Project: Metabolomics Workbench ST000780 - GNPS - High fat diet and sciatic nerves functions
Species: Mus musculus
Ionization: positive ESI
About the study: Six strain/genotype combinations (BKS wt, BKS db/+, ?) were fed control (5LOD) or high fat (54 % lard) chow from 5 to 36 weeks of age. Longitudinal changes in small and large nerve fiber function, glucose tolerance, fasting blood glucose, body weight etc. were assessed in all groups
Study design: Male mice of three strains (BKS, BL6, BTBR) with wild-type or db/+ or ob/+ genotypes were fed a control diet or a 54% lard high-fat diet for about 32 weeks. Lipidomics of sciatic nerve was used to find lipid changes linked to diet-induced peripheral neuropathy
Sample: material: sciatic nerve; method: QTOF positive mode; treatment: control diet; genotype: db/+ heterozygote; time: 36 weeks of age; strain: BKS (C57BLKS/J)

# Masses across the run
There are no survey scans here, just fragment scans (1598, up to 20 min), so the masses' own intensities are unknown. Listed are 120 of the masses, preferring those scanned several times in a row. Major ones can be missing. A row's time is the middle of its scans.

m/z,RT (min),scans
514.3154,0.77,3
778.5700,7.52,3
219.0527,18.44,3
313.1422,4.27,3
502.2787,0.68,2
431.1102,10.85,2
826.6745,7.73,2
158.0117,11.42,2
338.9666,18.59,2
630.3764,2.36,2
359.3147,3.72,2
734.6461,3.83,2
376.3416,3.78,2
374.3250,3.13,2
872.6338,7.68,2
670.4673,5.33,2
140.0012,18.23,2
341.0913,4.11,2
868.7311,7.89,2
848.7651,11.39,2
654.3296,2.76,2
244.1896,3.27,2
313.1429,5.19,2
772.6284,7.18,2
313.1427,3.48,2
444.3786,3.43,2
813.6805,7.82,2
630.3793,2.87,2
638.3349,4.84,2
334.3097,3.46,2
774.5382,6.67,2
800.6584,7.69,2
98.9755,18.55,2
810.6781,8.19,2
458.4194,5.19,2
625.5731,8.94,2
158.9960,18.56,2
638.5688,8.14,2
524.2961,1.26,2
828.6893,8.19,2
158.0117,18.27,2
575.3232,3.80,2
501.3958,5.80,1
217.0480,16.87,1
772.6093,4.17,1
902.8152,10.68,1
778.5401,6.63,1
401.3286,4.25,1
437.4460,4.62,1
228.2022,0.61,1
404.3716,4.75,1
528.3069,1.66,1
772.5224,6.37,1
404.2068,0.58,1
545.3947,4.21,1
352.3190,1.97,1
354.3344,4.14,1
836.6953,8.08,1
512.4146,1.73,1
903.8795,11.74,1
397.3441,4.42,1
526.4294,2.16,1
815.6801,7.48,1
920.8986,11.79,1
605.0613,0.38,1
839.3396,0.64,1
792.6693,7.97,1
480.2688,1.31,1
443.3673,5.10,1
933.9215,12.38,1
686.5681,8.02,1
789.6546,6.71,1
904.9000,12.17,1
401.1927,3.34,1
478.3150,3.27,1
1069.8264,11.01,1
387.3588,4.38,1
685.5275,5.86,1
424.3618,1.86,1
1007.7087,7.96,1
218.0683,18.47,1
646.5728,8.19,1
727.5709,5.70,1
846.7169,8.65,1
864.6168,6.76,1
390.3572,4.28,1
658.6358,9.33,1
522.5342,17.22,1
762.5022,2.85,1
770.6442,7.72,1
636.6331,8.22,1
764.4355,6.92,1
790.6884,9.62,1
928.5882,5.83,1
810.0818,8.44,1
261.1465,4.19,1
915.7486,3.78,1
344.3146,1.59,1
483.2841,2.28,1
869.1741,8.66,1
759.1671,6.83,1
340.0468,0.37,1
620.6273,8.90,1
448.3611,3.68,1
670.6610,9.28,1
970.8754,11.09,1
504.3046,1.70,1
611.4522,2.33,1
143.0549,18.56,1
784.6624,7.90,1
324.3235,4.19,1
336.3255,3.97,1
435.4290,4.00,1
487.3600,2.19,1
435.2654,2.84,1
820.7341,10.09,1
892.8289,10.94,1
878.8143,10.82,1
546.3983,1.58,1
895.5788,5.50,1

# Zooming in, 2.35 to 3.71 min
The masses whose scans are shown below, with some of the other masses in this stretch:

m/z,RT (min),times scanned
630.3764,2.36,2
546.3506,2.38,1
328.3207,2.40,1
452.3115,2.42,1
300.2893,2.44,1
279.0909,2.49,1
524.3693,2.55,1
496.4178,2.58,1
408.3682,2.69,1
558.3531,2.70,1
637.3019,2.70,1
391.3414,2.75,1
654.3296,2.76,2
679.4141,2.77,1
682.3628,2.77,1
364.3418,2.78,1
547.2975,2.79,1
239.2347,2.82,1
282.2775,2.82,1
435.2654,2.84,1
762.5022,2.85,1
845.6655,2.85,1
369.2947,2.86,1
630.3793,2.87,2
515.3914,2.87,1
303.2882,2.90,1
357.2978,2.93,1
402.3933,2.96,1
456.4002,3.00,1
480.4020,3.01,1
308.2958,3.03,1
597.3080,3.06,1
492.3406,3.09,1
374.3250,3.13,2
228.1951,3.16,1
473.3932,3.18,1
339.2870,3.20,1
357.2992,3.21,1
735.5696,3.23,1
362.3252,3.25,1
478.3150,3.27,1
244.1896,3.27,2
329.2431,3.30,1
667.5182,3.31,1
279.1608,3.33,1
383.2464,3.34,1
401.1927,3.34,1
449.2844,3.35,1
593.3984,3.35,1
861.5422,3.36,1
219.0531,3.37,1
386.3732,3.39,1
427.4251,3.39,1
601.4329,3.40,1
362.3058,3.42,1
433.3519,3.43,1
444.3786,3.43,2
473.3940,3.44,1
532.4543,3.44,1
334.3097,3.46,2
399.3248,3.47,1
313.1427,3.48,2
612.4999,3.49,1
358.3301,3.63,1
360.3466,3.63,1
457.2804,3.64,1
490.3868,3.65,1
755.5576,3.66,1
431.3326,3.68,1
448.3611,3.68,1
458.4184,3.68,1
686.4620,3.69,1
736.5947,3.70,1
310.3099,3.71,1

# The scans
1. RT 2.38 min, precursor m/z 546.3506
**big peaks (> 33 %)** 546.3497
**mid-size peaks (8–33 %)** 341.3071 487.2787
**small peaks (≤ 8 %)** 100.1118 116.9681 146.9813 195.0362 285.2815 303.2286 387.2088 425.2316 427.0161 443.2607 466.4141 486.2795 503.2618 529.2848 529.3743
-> Likely the lipid LPC 18:0 (C26H54NO7P, [M+Na]+). (p = 0.72).
Fragment ions:
- 546.3497: C26H54NNaO7P+ precursor
- 487.2787: C23H45NaO7P+ (C3H9N lost)
- 341.3071: C21H41O3+
- 146.9813: C2H5NaO4P+
- 100.1118: C6H14N+

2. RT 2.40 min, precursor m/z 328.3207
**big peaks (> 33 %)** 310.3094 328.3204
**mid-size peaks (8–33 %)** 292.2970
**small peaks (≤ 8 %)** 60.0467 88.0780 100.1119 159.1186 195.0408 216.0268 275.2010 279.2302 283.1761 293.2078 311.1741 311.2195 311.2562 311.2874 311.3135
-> C20H42NO2+; most likely C20H41NO2 as [M+H]+. No structure assigned. (p = 0.77).
Candidates for C20H41NO2 [M+H]+, with the chance of each:
- 6-(tetradecylamino)hexanoic acid, CCCCCCCCCCCCCCNCCCCCC(=O)O (7%)
- N,N-Dimethylsphingosine, CCCCCCCCCCCCCC=CC(O)C(CO)N(C)C (3%)
- not listed (90%)
Fragment ions:
- 328.3204: C20H42NO2+ precursor
- 310.3094: C20H40NO+ (H2O lost)
- 100.1119: C6H14N+

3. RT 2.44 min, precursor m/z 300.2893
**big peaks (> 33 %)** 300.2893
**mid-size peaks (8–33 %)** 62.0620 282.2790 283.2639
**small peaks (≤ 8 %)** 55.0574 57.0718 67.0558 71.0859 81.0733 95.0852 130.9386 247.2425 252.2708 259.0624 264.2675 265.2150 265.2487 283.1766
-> [M+H]+ of C18H37NO2; a weak lead is Palmitoylethanolamide, CCCCCCCCCCCCCCCC(=O)NCCO or something close to it. (p = 0.54).
Fragment ions:
- 300.2893: C18H38NO2+ precursor
- 283.2639: C18H35O2+ (NH3 lost)
- 282.2790: C18H36NO+ (H2O lost)
- 264.2675: C18H34N+ (2 H2O lost)

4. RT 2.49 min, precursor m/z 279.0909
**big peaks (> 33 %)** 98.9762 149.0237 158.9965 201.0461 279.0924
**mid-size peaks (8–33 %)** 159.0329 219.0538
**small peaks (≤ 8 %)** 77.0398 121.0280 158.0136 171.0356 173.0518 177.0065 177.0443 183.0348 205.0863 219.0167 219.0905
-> Likely metal adduct ion. (p = 0.56)

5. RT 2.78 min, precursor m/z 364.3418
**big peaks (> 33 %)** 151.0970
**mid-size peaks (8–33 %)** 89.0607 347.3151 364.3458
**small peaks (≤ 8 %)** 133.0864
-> [M+NH4]+ of C20H42O4; a weak lead is 2-[2-(2-tetradecoxyethoxy)ethoxy]ethanol, CCCCCCCCCCCCCCOCCOCCOCCO or something close to it. (p = 0.59).
Fragment ions:
- 364.3458: C20H46NO4+ precursor
- 347.3151: C20H43O4+ (NH3 lost)
- 151.0970: C6H15O4+

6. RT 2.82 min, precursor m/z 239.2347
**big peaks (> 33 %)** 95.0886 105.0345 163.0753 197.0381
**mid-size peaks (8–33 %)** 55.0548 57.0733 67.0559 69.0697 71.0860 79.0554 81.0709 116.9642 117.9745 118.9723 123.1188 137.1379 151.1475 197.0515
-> C16H31O+; most likely C16H30O as [M+H]+. No structure assigned.

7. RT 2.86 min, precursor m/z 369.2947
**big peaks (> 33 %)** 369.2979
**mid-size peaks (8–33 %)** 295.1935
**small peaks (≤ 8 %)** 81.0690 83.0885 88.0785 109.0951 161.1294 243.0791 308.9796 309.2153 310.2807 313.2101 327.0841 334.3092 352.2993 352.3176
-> Elutes with scan 5, and the two masses fit one molecule, C20H42O4, as [M+NH4]+ there and [M+Na]+ here. The ion is then C20H42NaO4+.

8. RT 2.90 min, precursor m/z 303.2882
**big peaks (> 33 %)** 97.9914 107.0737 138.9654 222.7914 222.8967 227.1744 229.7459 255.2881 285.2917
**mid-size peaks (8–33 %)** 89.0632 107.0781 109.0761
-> Tentative composition C18H39O3+. This ion alone may not settle the call.

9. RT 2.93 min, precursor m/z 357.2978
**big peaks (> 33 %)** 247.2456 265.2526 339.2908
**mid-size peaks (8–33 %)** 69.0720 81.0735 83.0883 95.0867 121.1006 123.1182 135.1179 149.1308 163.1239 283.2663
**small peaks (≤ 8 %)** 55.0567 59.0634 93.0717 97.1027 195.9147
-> By mass alone: 135.1179 C10H15+, 121.1006 C9H13+.

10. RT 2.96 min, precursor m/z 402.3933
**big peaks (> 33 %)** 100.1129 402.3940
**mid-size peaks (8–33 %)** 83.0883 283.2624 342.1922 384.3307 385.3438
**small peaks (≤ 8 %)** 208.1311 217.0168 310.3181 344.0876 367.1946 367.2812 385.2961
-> Ion formula C24H52NO3+; adduct and structure open. A better scan would help confirm this. (p = 0.92).
Fragment ions:
- 402.3940: C24H52NO3+ precursor
- 100.1129: C6H14N+

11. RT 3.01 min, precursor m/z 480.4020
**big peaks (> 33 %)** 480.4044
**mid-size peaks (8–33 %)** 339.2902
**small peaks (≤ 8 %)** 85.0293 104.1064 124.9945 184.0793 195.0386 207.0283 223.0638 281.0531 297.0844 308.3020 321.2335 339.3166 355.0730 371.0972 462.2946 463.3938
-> By mass alone: 104.1064 C5H14NO+, 85.0293 C4H5O2+.

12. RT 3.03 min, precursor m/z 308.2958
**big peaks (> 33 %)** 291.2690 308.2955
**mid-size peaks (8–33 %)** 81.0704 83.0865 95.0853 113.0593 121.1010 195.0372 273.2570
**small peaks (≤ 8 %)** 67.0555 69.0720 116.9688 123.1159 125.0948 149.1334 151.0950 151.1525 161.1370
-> Likely the lipid FA 20:2 amide (C20H37NO, [M+H]+). (p = 0.71).
Fragment ions:
- 308.2955: C20H38NO+ precursor
- 291.2690: C20H35O+ (NH3 lost)
- 273.2570: C20H33+ (H2O + NH3 lost)
- 149.1334: C11H17+
- 123.1159: C9H15+
- 121.1010: C9H13+
- 95.0853: C7H11+
- 83.0865: C6H11+
- 81.0704: C6H9+

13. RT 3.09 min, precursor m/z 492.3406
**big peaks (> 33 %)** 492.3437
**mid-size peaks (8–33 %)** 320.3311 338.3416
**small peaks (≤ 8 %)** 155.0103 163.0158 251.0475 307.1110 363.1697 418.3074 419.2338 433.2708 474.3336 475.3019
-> A weak lead: LPE O-20:2, C25H50NO6P, [M+H]+. (p = 0.53).
Fragment ions:
- 492.3437: C25H51NO6P+ precursor
- 474.3336: C25H49NO5P+ (H2O lost)
- 433.2708: C22H42O6P+ (C3H9N lost)
- 418.3074: C22H45NO4P+ (C3H6O2 lost)
- 338.3416: C22H44NO+
- 320.3311: C22H42N+
- 163.0158: C5H8O4P+
- 155.0103: C3H8O5P+

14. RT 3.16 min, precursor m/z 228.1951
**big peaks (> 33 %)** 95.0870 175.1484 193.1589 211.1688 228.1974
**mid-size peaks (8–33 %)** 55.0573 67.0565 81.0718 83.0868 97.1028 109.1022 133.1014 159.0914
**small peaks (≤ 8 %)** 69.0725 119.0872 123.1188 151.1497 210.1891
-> Ion formula C13H26NO2+; adduct and structure open.

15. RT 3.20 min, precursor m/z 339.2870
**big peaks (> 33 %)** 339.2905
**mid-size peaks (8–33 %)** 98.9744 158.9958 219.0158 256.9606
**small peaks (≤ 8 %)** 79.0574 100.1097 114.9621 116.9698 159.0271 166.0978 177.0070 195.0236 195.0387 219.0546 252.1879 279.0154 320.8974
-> Tentative composition C21H39O3+. A better scan would help confirm this.

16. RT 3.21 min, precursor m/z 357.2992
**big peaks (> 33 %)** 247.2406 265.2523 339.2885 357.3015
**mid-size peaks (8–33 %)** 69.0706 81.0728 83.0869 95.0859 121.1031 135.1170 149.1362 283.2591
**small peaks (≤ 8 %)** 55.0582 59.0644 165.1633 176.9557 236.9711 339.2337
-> MG 18:1, C21H40O4, [M+H]+ (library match).
Fragment ions:
- 357.3015: C21H41O4+ precursor
- 339.2885: C21H39O3+ (H2O lost)
- 265.2523: C18H33O+ (C3H8O3 lost)
- 247.2406: C18H31+
- 165.1633: C12H21+
- 135.1170: C10H15+
- 95.0859: C7H11+

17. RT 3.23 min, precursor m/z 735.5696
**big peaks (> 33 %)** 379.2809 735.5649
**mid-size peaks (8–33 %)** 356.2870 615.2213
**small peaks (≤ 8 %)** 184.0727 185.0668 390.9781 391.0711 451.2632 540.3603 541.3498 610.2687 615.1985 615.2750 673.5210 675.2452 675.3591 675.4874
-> Elutes with scan 16, and the two masses fit one molecule, C21H40O4, as [M+H]+ there and [2M+Na]+ here. Likely the lipid MG 18:1 (C21H40O4, [2M+Na]+). This ion alone may not settle the call. (p = 0.85).
Fragment ions:
- 379.2809: C21H40NaO4+

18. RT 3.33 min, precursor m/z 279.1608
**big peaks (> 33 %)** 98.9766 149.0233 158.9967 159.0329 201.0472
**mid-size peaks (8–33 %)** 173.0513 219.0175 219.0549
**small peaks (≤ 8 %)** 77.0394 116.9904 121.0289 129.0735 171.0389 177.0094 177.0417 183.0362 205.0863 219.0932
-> Reads as calcium adduct ion (CaC10H27N2O4+). (p = 0.73)

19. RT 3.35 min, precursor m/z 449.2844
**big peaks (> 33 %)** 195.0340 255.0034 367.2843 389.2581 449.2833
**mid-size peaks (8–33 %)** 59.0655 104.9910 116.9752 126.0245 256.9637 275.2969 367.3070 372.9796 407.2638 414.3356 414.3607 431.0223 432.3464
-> Tentative composition C20H38N6NaO4+.

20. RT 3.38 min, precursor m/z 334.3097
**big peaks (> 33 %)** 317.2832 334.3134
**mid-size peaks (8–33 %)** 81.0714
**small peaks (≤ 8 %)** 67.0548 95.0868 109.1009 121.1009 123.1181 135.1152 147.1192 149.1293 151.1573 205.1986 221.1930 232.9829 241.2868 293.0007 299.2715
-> Formula candidates: C22H40NO+ 0.81. The first would be C22H39NO as [M+H]+. If C22H40NO+: assigned product ions: 317.2832 C22H37O+, 121.1009 C9H13+, 109.1009 C8H13+, 67.0548 C5H7+. Mass differences fit NH3 to 317.2832.

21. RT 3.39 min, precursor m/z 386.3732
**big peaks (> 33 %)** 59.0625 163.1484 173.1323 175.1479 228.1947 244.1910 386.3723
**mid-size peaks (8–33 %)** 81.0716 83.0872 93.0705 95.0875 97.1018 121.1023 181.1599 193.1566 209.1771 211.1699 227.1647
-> By mass alone: 173.1323 C13H17+, 163.1484 C12H19+, 97.1018 C7H13+, 93.0705 C7H9+.

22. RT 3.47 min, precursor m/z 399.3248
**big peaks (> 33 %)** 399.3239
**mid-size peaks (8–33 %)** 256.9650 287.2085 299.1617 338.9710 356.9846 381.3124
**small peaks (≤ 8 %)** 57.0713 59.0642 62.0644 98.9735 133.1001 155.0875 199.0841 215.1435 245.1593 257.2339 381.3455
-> Tentative composition C27H43O2+.

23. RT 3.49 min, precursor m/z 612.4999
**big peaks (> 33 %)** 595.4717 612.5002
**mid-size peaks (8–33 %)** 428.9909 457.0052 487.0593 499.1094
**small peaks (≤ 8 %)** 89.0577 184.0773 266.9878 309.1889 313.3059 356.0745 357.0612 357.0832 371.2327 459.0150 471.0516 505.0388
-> Tentative composition C32H70NO9+. A better scan would help confirm this.

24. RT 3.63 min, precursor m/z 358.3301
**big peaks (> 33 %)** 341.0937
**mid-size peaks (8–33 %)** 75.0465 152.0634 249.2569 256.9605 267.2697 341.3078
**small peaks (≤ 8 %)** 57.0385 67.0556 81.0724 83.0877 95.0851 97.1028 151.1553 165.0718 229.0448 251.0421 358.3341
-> Ion formula C21H44NO3+; adduct and structure open. This ion alone may not settle the call. Much of the strong signal is not assigned to this ion.

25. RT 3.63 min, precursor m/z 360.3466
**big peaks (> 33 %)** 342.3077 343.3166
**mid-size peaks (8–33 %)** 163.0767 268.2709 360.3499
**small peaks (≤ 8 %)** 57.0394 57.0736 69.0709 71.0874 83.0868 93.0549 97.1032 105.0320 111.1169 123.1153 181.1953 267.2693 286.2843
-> By mass alone: 93.0549 C3H9O3+, 69.0709 C5H9+.

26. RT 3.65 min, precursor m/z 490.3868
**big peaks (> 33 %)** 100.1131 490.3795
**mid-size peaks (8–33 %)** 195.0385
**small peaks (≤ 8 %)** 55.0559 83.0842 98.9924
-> Formula candidates: C30H52NO4+ 0.40. By mass alone: 100.1131 C6H14N+.

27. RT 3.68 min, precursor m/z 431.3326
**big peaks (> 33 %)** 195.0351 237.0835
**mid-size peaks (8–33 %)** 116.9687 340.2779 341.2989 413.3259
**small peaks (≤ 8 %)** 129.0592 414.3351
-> Tentative composition C24H47O6+. Much of the strong signal is not assigned to this ion.

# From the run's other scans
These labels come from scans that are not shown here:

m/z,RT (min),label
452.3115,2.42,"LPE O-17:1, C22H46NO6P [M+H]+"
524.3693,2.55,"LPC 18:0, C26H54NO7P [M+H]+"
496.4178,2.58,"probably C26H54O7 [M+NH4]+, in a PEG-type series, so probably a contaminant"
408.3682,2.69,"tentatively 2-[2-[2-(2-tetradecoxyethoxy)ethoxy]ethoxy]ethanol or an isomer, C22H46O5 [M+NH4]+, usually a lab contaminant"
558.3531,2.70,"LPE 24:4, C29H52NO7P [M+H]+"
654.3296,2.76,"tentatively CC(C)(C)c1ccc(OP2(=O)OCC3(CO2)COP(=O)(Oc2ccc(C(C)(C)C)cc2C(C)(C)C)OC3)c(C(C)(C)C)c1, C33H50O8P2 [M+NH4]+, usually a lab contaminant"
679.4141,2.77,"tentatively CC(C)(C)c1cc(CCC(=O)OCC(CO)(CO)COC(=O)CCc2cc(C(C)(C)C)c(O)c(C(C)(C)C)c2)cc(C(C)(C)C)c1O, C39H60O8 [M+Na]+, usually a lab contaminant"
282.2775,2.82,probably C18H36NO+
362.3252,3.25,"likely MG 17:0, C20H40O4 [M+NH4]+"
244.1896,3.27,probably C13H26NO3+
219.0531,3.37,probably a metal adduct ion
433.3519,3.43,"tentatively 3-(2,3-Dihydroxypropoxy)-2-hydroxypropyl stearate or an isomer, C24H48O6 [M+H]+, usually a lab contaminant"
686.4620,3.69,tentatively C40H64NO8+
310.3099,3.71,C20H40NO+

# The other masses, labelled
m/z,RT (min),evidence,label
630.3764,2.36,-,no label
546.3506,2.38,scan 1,"likely LPC 18:0, C26H54NO7P [M+Na]+"
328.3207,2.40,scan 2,probably C20H41NO2 [M+H]+
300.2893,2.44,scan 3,"tentatively Palmitoylethanolamide or an isomer, C18H37NO2 [M+H]+"
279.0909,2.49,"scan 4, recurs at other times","probably a metal adduct ion (perhaps background, or a peak's tail)"
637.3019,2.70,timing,"probably [M+H]+ of the molecule that gives 654.3296 (C33H50O8P2), usually a lab contaminant"
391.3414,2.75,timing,"probably [M+H]+ of the molecule that gives 408.3682 (C22H46O5), usually a lab contaminant"
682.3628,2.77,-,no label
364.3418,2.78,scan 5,"tentatively 2-[2-(2-tetradecoxyethoxy)ethoxy]ethanol or an isomer, C20H42O4 [M+NH4]+, usually a lab contaminant"
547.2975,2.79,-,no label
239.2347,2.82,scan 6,probably C16H30O [M+H]+
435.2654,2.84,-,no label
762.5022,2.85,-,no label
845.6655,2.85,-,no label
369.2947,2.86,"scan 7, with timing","probably [M+Na]+ of the molecule that gives 364.3418 (tentatively 2-[2-(2-tetradecoxyethoxy)ethoxy]ethanol or an isomer), usually a lab contaminant"
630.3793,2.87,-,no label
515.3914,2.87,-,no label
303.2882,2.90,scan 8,tentatively C18H39O3+
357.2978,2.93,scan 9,no label
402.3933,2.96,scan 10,probably C24H52NO3+
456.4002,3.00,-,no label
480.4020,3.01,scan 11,no label
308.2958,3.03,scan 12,"likely FA 20:2 amide, C20H37NO [M+H]+"
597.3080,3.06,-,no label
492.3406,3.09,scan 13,"tentatively LPE O-20:2, C25H50NO6P [M+H]+"
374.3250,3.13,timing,probably [M+NH4]+ of the molecule that gives 357.2992 (putatively MG 18:1)
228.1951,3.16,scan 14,probably C13H26NO2+
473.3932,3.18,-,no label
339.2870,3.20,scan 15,tentatively C21H39O3+
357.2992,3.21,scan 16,"putatively MG 18:1, C21H40O4 [M+H]+"
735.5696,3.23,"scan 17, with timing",probably [2M+Na]+ of the molecule that gives 357.2992 (putatively MG 18:1)
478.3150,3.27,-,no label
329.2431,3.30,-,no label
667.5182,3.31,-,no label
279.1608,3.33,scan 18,probably a calcium adduct ion
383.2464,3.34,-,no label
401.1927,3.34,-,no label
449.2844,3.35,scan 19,tentatively C20H38N6NaO4+
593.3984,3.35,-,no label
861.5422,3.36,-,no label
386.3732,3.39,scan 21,no label
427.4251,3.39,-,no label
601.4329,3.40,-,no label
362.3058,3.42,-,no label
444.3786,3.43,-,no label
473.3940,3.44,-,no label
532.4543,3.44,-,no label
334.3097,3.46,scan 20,no label
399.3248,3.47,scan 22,tentatively C27H43O2+
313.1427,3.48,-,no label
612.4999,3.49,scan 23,tentatively C32H70NO9+
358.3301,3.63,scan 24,probably C21H44NO3+ (the spectrum may be mixed)
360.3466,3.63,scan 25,no label
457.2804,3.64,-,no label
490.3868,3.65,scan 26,no label
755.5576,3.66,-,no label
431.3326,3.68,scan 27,tentatively C24H47O6+ (the spectrum may be mixed)
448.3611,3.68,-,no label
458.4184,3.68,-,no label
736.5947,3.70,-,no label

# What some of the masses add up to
- At 2.69 min, 2 masses probably come from one molecule, tentatively 2-[2-[2-(2-tetradecoxyethoxy)ethoxy]ethoxy]ethanol or an isomer (C22H46O5), usually a lab contaminant: 408.3682 [M+NH4]+ and 391.3414 [M+H]+.
- At 2.76 min, 2 masses probably come from one molecule, tentatively CC(C)(C)c1ccc(OP2(=O)OCC3(CO2)COP(=O)(Oc2ccc(C(C)(C)C)cc2C(C)(C)C)OC3)c(C(C)(C)C)c1 (C33H50O8P2), usually a lab contaminant: 654.3296 [M+NH4]+ and 637.3019 [M+H]+.
- At 2.78 min, 2 masses probably come from one molecule, tentatively 2-[2-(2-tetradecoxyethoxy)ethoxy]ethanol or an isomer (C20H42O4), usually a lab contaminant: 364.3418 [M+NH4]+ and 369.2947 [M+Na]+.
- At 3.21 min, 3 masses probably come from one molecule, putatively MG 18:1 (C21H40O4): 357.2992 [M+H]+, 374.3250 [M+NH4]+ and 735.5696 [2M+Na]+.